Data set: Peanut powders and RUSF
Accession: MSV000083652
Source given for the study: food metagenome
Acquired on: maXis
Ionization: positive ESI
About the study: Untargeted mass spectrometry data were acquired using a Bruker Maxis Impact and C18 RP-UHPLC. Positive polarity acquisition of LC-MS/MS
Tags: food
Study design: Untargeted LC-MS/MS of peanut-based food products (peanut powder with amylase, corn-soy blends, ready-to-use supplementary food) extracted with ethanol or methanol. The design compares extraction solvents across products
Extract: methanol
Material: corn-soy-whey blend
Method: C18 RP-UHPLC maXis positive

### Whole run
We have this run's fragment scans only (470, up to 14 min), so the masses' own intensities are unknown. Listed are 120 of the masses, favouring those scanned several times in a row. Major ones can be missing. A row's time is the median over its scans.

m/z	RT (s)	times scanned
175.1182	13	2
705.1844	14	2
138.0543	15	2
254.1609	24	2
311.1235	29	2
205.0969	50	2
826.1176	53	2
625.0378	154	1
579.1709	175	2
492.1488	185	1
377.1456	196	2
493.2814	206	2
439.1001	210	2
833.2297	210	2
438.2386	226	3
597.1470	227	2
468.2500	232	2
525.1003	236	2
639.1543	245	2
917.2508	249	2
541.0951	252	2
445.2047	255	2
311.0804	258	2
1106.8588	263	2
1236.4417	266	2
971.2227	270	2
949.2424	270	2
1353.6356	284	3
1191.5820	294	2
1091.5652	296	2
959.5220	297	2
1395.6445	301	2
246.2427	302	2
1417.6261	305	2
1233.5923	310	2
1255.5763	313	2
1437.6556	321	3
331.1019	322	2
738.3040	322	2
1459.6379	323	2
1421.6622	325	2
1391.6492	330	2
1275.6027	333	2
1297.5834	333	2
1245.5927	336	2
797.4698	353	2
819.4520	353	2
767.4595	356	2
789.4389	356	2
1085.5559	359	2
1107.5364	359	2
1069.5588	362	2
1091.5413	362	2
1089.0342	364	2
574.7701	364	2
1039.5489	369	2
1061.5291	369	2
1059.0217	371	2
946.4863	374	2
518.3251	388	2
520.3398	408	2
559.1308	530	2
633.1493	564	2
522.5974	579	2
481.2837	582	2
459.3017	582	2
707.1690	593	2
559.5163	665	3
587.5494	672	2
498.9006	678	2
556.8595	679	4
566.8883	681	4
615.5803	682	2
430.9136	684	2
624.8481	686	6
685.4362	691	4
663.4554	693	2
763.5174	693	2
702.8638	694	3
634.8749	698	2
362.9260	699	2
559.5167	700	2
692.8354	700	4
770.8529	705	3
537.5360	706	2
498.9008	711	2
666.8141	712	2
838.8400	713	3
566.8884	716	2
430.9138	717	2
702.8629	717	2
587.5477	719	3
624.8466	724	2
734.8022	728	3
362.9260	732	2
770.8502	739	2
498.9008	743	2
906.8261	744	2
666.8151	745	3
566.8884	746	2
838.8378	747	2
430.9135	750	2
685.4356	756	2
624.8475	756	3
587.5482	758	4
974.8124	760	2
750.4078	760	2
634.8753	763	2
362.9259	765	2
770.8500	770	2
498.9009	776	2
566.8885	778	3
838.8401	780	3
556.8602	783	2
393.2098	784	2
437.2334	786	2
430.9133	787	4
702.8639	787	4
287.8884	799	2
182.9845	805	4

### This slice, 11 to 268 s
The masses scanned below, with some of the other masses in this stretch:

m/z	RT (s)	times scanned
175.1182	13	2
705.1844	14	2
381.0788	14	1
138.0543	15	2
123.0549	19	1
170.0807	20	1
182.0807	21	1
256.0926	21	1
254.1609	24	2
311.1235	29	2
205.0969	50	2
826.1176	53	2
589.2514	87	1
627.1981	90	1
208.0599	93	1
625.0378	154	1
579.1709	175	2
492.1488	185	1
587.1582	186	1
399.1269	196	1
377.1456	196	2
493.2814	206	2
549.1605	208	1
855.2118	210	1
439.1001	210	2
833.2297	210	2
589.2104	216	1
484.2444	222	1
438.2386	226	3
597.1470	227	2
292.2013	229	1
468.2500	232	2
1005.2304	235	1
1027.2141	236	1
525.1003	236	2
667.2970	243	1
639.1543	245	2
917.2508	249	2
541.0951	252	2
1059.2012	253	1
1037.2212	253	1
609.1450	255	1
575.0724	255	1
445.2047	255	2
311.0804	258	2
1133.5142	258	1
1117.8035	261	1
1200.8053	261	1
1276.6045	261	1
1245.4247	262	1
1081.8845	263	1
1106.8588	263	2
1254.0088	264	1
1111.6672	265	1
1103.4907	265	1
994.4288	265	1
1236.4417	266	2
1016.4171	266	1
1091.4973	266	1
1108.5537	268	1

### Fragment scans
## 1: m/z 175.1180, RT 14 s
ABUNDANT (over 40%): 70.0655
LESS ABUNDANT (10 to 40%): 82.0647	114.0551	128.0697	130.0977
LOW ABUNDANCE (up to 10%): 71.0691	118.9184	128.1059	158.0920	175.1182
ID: Assigned ions: 130.0977 C5H12N3O+, 82.0647 C5H8N+, 70.0655 C4H8N+. Ion C6H15N4O2+, likely [M+H]+ of C6H14N4O2; structure open. Confidence 0.86.
Candidates for C6H14N4O2 [M+H]+, with the chance of each: Arginine, NC(N)=NCCCC(N)C(=O)O, p=0.28 | something else, p=0.72

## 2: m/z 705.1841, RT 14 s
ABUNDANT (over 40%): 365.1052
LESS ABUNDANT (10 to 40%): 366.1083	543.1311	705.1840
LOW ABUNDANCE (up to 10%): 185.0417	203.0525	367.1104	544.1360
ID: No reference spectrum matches. Tentative formulas, best first: C27H38NaO20+ 0.21. Losses from the precursor: C6H10O5 to 543.1311.

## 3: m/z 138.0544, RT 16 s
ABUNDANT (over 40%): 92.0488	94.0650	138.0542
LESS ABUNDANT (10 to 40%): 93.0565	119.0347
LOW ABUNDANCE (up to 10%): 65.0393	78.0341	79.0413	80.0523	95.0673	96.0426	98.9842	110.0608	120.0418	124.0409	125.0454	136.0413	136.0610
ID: Neutral losses: CO (carbon monoxide) to 110.0608, CO2 (carbon dioxide) to 94.0650, CH2O2 (formic acid (or H2O + CO)) to 92.0488. Tentative: Trigonelline (C7H7NO2, [M+H]+), C[n+]1cccc(C(=O)[O-])c1, or a close isomer.

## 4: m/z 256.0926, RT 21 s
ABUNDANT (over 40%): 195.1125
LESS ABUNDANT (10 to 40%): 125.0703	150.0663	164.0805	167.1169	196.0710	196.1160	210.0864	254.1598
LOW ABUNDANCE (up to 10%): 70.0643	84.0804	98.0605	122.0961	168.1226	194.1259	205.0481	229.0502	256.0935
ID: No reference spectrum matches. No formula scored well. Losses from the precursor: CH2O2 to 210.0864, C2H4O2 to 196.0710. Fragments with one fitting formula: 98.0605 C5H8NO+.

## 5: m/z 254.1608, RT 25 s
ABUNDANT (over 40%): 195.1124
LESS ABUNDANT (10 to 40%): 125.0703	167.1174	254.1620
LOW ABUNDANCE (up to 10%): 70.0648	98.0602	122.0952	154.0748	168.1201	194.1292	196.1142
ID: Fragments: 195.1124 C10H15N2O2+, 194.1292 C10H16N3O+, 167.1174 C9H15N2O+, 125.0703 C6H9N2O+, 98.0602 C5H8NO+. Ion formula C11H20N5O2+; adduct and structure open. Confidence 1.00. Likely class: Carboxylic acids and derivatives.

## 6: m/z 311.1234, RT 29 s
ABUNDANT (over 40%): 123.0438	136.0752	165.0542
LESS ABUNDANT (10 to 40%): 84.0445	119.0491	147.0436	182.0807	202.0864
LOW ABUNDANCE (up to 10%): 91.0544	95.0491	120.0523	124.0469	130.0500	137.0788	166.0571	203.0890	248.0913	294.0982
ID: Diagnostic: 136.0752 tyrosine immonium. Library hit: Glutamyltyrosine; C14H18N2O6; [M+H]+; NC(CCC(=O)NC(Cc1ccc(O)cc1)C(=O)O)C(=O)O. Compound class: Carboxylic acids and derivatives.

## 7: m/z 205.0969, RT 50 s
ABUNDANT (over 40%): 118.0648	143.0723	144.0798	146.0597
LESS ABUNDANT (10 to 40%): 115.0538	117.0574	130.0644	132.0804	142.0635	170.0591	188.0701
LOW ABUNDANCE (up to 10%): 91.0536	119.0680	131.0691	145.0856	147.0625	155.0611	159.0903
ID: Peaks explained: 146.0597 C9H8NO+, 118.0648 C8H8N+. Tryptophan, C11H12N2O2, [M+H]+, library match (level 2). SMILES O=C(O)C(N)Cc1c[nH]c2ccccc12. (Organoheterocyclic compounds / Indoles and derivatives)

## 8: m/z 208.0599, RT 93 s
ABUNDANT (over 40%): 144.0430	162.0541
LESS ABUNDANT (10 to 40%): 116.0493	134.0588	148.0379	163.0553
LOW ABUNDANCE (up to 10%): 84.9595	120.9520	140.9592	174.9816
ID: Ion formula probably C10H10NO4+. This spectrum alone may not be enough to confirm it. Confidence 0.76.
Candidates for C10H9NO4 [M+H]+, with the chance of each: 2-(7-hydroxy-2-oxo-1,3-dihydroindol-3-yl)acetic acid, O=C(O)CC1C(=O)Nc2c(O)cccc21, p=0.10 | 2-(6-hydroxy-2-oxo-1,3-dihydroindol-3-yl)acetic acid, O=C(O)CC1C(=O)Nc2cc(O)ccc21, p=0.03 | something else, p=0.87

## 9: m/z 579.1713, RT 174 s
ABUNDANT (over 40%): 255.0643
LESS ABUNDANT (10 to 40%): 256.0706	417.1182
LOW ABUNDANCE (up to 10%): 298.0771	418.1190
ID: Fragment formulas: 417.1182 C21H21O9+, 255.0643 C15H11O4+. Ion C27H31O14+, likely [M+H]+ of C27H30O14; structure open. Confidence 0.95.

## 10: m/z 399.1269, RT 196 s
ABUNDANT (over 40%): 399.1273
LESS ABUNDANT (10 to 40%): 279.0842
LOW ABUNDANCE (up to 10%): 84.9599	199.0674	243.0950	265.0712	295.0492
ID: [M+Na]+ of C17H20N4O6; best candidate, uncertain: Riboflavin, Cc1cc2nc3c(=O)[nH]c(=O)nc-3n(CC(O)C(O)C(O)CO)c2cc1C. Confidence 0.62. Likely class: Pteridines and derivatives.
Candidates for C17H20N4O6 [M+Na]+, with the chance of each: Riboflavin, Cc1cc2nc3c(=O)[nH]c(=O)nc-3n(CC(O)C(O)C(O)CO)c2cc1C, p=0.62 | Cc1ccc2c(nc3c(=O)[nH]c(=O)nc-3n2CC(O)C(O)C(O)CO)c1C, p=0.09 | Cc1cccc2c1nc1c(=O)n(C)c(=O)nc-1n2CC(O)C(O)C(O)CO, p=0.06 | something else, p=0.23

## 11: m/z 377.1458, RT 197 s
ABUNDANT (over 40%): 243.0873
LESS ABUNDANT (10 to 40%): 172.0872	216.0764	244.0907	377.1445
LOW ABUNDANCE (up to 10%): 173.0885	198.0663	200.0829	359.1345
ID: Comes out with scan 10, and the two masses fit one molecule, C17H20N4O6, as [M+Na]+ there and [M+H]+ here. Assigned ions: 359.1345 C17H19N4O5+, 198.0663 C11H8N3O+, 172.0872 C10H10N3+. Level 2: Riboflavin | C17H20N4O6 | [M+H]+ | Cc1cc2nc3c(=O)[nH]c(=O)nc-3n(CC(O)C(O)C(O)CO)c2cc1C. Belongs to Organoheterocyclic compounds > Pteridines and derivatives.

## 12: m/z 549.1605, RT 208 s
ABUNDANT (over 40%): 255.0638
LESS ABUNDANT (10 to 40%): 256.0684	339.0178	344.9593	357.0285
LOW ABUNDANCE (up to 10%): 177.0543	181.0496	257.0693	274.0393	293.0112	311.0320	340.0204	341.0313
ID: Fragment formulas: 339.0178 C10H11O13+, 255.0638 C15H11O4+. Ion C26H29O13+, likely [M+H]+ of C26H28O13; structure open. Confidence 0.71.

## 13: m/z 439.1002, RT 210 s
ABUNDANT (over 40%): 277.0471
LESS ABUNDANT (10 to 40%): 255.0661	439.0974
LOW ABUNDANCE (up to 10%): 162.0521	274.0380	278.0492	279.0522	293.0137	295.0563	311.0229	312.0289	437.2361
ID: Fragment formulas: 277.0471 C15H10NaO4+, 255.0661 C15H11O4+. Ion C21H20NaO9+, likely [M+Na]+ of C21H20O9; structure open. Confidence 0.98.

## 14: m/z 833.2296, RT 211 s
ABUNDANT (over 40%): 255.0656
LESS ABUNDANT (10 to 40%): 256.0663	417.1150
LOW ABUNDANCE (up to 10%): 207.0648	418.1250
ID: Assigned product ions: 417.1150 C21H21O9+, 255.0656 C15H11O4+. Ion formula C42H41O18+; adduct and structure open. Confidence 0.96.

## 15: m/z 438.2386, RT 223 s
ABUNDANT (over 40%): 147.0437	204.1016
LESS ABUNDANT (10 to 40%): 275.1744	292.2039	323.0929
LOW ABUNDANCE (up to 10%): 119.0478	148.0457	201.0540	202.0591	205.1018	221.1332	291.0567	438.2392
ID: Assigned ions: 292.2039 C21H26N+, 204.1016 C12H14NO2+, 147.0437 C9H7O2+. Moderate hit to Dicoumaroyl Spermidine, O=C(C=Cc1ccc(O)cc1)NCCCCNCCCNC(=O)C=Cc1ccc(O)cc1; C25H31N3O4 as [M+H]+. The formula is firmer than the structure.

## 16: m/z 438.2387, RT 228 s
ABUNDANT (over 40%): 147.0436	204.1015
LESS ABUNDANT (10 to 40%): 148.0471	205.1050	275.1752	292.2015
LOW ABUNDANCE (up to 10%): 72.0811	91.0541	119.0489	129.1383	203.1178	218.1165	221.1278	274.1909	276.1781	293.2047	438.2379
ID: Losses: C9H6O2 (a coumaroyl unit) to 292.2015. Diagnostic: 147.0436 coumaroyl acylium. Dicoumaroyl Spermidine, C25H31N3O4, [M+H]+, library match (level 2). SMILES C(=Cc1ccc(O)cc1)C(=O)NCCCNCCCCNC(=O)C=Cc1ccc(O)cc1

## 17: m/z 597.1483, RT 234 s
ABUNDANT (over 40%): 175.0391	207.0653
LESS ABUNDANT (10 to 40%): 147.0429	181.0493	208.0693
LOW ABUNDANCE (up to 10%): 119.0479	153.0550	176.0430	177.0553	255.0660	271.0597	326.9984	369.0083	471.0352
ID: Fragments: 207.0653 C11H11O4+, 175.0391 C10H7O3+. Ion formula probably C26H29O16+. Confidence 0.79. Likely class: Organooxygen compounds.

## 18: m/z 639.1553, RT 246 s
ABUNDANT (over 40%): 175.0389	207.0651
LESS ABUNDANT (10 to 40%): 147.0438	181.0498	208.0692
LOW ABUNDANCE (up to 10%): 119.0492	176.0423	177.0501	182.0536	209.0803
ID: Peaks explained: 207.0651 C11H11O4+, 175.0389 C10H7O3+. Ion formula C28H31O17+; adduct and structure open. Confidence 0.99. Likely class: Organooxygen compounds.

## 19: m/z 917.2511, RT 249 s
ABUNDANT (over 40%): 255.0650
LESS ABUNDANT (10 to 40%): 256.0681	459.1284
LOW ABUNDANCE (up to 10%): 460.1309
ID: Assigned product ions: 459.1284 C23H23O10+, 255.0650 C15H11O4+. Ion formula C46H45O20+; adduct and structure open. Confidence 0.95.

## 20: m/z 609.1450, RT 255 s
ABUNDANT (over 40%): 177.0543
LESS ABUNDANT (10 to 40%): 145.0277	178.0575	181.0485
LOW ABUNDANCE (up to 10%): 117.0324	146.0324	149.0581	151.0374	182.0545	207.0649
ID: Peaks explained: 207.0649 C11H11O4+, 181.0485 C9H9O4+, 177.0543 C10H9O3+, 145.0277 C9H5O2+. Ion formula probably C27H29O16+. Confidence 0.73.

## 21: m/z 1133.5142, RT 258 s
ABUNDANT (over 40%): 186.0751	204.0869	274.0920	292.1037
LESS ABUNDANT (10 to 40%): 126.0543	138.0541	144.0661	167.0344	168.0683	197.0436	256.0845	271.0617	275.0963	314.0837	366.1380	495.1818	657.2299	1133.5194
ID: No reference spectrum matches. No formula scored well. Fragments with one fitting formula: 144.0661 C6H10NO3+.

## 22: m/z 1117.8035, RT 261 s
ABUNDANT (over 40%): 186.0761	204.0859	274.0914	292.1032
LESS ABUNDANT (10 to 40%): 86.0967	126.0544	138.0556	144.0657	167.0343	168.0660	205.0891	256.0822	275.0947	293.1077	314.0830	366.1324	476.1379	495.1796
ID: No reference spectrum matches. No formula scored well. Fragments with one fitting formula: 168.0660 C8H10NO3+, 144.0657 C6H10NO3+, 138.0556 C7H8NO2+, 86.0967 C5H12N+.

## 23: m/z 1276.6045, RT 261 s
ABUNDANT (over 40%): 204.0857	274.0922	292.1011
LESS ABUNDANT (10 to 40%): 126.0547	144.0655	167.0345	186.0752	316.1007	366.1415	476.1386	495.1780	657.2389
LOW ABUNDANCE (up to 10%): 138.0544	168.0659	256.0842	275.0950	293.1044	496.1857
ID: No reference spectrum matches. No formula scored well. Fragments with one fitting formula: 168.0659 C8H10NO3+, 144.0655 C6H10NO3+.

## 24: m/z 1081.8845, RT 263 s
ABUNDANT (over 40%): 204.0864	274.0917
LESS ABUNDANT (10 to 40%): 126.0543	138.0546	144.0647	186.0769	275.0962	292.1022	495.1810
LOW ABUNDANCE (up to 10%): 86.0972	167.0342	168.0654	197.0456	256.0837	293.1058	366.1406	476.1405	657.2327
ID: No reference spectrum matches. No formula scored well. Fragments with one fitting formula: 144.0647 C6H10NO3+, 86.0972 C5H12N+.

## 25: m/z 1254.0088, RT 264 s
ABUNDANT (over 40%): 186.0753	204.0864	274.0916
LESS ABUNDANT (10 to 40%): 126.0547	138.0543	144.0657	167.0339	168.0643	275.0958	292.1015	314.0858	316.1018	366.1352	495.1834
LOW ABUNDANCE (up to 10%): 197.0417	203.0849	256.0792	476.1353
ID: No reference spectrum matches. No formula scored well. Fragments with one fitting formula: 144.0657 C6H10NO3+.

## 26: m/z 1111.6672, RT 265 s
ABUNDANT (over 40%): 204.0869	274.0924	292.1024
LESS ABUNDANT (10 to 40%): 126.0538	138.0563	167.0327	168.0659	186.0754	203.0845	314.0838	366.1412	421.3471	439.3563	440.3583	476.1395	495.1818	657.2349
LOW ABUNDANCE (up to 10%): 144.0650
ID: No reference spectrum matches. No formula scored well. Fragments with one fitting formula: 168.0659 C8H10NO3+, 144.0650 C6H10NO3+.

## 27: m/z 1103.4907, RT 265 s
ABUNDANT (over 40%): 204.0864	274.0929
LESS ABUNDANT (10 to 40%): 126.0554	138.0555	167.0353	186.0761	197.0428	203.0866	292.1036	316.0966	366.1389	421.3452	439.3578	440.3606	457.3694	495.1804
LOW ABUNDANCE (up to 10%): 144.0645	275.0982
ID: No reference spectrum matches. No formula scored well. Fragments with one fitting formula: 144.0645 C6H10NO3+, 138.0555 C7H8NO2+, 126.0554 C6H8NO2+.

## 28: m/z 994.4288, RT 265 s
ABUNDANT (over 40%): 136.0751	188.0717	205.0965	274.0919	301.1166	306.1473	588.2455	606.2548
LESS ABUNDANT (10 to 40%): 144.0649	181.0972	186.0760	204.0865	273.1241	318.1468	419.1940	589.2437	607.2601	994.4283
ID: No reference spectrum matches. No formula scored well. Fragments with one fitting formula: 144.0649 C6H10NO3+.

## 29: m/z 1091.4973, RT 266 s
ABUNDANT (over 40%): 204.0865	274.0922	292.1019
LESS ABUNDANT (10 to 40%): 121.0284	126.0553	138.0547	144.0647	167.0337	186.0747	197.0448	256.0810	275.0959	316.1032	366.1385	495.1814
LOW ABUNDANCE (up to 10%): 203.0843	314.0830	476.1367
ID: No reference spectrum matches. No formula scored well. Fragments with one fitting formula: 144.0647 C6H10NO3+, 126.0553 C6H8NO2+.

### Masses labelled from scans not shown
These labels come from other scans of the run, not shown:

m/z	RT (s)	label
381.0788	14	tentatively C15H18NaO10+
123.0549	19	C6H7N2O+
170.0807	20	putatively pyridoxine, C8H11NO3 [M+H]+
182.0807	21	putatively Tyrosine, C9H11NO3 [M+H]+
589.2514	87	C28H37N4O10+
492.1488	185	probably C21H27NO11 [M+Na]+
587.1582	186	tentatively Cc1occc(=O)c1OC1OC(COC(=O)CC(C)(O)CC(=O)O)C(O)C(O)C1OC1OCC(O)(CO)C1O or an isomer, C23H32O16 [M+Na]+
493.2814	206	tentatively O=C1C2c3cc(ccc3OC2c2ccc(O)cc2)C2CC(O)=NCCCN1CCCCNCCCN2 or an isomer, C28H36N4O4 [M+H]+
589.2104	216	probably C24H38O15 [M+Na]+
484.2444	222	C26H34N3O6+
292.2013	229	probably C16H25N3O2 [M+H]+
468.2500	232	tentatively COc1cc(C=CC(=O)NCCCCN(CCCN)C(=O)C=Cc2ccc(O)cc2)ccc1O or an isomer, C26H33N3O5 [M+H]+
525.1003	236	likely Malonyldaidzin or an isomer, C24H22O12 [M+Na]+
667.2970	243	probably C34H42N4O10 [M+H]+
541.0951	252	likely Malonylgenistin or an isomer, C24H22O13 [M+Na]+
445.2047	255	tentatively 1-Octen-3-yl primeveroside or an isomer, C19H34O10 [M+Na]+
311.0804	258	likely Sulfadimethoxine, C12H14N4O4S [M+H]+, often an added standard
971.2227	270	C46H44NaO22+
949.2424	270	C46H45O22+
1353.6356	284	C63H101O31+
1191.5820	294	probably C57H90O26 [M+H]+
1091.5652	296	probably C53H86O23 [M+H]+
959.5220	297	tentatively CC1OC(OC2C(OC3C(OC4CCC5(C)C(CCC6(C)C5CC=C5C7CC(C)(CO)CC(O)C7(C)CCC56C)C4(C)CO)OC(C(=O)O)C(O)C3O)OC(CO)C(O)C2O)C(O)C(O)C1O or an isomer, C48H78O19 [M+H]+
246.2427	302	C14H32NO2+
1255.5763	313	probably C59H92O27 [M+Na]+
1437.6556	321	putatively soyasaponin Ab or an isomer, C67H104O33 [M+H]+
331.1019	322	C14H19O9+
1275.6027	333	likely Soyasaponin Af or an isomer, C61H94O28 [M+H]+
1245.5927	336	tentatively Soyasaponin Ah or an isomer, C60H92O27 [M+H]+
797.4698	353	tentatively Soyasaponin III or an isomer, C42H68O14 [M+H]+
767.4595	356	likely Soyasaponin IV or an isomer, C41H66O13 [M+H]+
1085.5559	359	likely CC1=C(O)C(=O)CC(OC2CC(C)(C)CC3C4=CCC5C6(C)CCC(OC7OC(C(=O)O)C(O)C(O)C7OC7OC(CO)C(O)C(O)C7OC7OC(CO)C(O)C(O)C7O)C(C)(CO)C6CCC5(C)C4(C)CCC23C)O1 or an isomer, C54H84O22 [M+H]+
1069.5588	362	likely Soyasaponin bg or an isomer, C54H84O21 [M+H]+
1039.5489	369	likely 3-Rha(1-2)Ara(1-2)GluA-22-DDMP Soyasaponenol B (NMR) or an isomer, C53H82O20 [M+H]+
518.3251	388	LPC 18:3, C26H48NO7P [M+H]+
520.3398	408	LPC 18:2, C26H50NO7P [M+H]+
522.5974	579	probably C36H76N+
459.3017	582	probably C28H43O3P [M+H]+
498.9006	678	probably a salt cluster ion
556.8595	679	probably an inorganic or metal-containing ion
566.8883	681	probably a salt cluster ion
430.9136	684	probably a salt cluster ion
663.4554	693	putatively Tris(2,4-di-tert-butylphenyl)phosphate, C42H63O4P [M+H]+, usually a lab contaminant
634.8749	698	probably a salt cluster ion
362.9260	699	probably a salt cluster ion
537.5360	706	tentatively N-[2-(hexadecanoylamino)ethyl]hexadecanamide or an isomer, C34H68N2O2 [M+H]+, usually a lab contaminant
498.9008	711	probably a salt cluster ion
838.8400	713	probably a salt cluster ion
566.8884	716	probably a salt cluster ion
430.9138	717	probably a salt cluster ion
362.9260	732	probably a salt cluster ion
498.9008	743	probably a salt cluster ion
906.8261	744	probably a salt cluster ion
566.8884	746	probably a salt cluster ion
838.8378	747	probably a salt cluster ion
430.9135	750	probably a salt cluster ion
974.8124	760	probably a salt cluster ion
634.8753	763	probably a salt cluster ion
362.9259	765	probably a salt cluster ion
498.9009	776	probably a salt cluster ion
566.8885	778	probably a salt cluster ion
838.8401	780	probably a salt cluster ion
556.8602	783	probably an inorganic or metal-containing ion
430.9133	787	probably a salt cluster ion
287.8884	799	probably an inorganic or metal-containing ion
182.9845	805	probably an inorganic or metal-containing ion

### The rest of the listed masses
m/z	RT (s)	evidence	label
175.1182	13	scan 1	probably C6H14N4O2 [M+H]+
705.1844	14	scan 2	no label
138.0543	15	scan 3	tentatively Trigonelline or an isomer, C7H7NO2 [M+H]+
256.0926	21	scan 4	no label
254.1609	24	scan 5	C11H20N5O2+
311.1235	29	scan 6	putatively Glutamyltyrosine, C14H18N2O6 [M+H]+
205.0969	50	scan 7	putatively Tryptophan, C11H12N2O2 [M+H]+
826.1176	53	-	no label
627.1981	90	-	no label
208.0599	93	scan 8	tentatively C10H10NO4+
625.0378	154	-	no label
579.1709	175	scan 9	probably C27H30O14 [M+H]+
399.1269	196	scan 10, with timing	probably [M+Na]+ of the molecule that gives 377.1456 (putatively Riboflavin)
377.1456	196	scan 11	putatively Riboflavin, C17H20N4O6 [M+H]+
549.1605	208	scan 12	probably C26H28O13 [M+H]+
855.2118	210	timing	probably [2M+Na]+ of the molecule that gives 439.1001 (C21H20O9)
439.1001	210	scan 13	probably C21H20O9 [M+Na]+
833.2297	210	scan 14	C42H41O18+
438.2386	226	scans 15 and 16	putatively Dicoumaroyl Spermidine, C25H31N3O4 [M+H]+
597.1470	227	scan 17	tentatively C26H29O16+
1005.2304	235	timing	probably [2M+H]+ of the molecule that gives 525.1003 (likely Malonyldaidzin or an isomer)
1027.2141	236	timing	probably [2M+Na]+ of the molecule that gives 525.1003 (likely Malonyldaidzin or an isomer)
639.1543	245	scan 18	C28H31O17+
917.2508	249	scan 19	C46H45O20+
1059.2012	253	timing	probably [2M+Na]+ of the molecule that gives 541.0951 (likely Malonylgenistin or an isomer)
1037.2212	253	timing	probably [2M+H]+ of the molecule that gives 541.0951 (likely Malonylgenistin or an isomer)
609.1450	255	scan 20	tentatively C27H29O16+
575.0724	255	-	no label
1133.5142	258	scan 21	no label
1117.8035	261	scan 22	no label
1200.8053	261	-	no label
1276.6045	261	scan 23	no label
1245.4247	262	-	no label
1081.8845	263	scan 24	no label
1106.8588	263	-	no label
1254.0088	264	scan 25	no label
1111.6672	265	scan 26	no label
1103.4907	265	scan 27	no label
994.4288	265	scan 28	no label
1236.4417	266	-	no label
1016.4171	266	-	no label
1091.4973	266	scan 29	no label
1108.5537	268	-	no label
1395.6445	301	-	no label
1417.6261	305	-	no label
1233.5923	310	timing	probably [M+H]+ of the molecule that gives 1255.5763 (C59H92O27)
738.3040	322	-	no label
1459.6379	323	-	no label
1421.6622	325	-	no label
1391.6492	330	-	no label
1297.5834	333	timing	probably [M+Na]+ of the molecule that gives 1275.6027 (likely Soyasaponin Af or an isomer)
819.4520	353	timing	probably [M+Na]+ of the molecule that gives 797.4698 (tentatively Soyasaponin III or an isomer)
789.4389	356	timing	probably [M+Na]+ of the molecule that gives 767.4595 (likely Soyasaponin IV or an isomer)
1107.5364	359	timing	probably [M+Na]+ of the molecule that gives 1085.5559 (C54H84O22)
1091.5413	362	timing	probably [M+Na]+ of the molecule that gives 1069.5588 (likely Soyasaponin bg or an isomer)
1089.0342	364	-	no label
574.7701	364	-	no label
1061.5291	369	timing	probably [M+Na]+ of the molecule that gives 1039.5489 (C53H82O20)
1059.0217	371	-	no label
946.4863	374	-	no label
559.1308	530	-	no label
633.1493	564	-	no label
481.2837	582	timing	probably [M+Na]+ of the molecule that gives 459.3017 (C28H43O3P)
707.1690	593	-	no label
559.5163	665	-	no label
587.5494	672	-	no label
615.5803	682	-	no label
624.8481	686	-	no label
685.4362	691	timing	probably [M+Na]+ of the molecule that gives 663.4554 (putatively Tris(2,4-di-tert-butylphenyl)phosphate), usually a lab contaminant
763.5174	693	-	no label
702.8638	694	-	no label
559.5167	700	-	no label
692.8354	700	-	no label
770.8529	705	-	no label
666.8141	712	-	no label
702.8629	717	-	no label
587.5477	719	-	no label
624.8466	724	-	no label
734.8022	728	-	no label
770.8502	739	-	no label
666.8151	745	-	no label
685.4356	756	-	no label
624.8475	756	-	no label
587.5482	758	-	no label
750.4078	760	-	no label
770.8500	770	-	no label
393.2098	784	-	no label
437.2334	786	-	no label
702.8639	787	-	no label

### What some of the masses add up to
- At 196 s, 2 masses probably come from one molecule, putatively Riboflavin (C17H20N4O6): 377.1456 [M+H]+ and 399.1269 [M+Na]+.
- At 210 s, 2 masses probably come from one molecule, C21H20O9: 439.1001 [M+Na]+ and 855.2118 [2M+Na]+.
- At 236 s, 3 masses probably come from one molecule, likely Malonyldaidzin or an isomer (C24H22O12): 525.1003 [M+Na]+, 1005.2304 [2M+H]+ and 1027.2141 [2M+Na]+.
- At 252 s, 3 masses probably come from one molecule, likely Malonylgenistin or an isomer (C24H22O13): 541.0951 [M+Na]+, 1037.2212 [2M+H]+ and 1059.2012 [2M+Na]+.
- At 313 s, 2 masses probably come from one molecule, C59H92O27: 1255.5763 [M+Na]+ and 1233.5923 [M+H]+.
- At 333 s, 2 masses probably come from one molecule, likely Soyasaponin Af or an isomer (C61H94O28): 1275.6027 [M+H]+ and 1297.5834 [M+Na]+.
- At 353 s, 2 masses probably come from one molecule, tentatively Soyasaponin III or an isomer (C42H68O14): 797.4698 [M+H]+ and 819.4520 [M+Na]+.
- At 356 s, 2 masses probably come from one molecule, likely Soyasaponin IV or an isomer (C41H66O13): 767.4595 [M+H]+ and 789.4389 [M+Na]+.
- At 359 s, 2 masses probably come from one molecule, likely CC1=C(O)C(=O)CC(OC2CC(C)(C)CC3C4=CCC5C6(C)CCC(OC7OC(C(=O)O)C(O)C(O)C7OC7OC(CO)C(O)C(O)C7OC7OC(CO)C(O)C(O)C7O)C(C)(CO)C6CCC5(C)C4(C)CCC23C)O1 or an isomer (C54H84O22): 1085.5559 [M+H]+ and 1107.5364 [M+Na]+.
- At 362 s, 2 masses probably come from one molecule, likely Soyasaponin bg or an isomer (C54H84O21): 1069.5588 [M+H]+ and 1091.5413 [M+Na]+.
- At 369 s, 2 masses probably come from one molecule, likely 3-Rha(1-2)Ara(1-2)GluA-22-DDMP Soyasaponenol B (NMR) or an isomer (C53H82O20): 1039.5489 [M+H]+ and 1061.5291 [M+Na]+.
- At 582 s, 2 masses probably come from one molecule, C28H43O3P: 459.3017 [M+H]+ and 481.2837 [M+Na]+.
- At 693 s, 2 masses probably come from one molecule, putatively Tris(2,4-di-tert-butylphenyl)phosphate (C42H63O4P), usually a lab contaminant: 663.4554 [M+H]+ and 685.4362 [M+Na]+.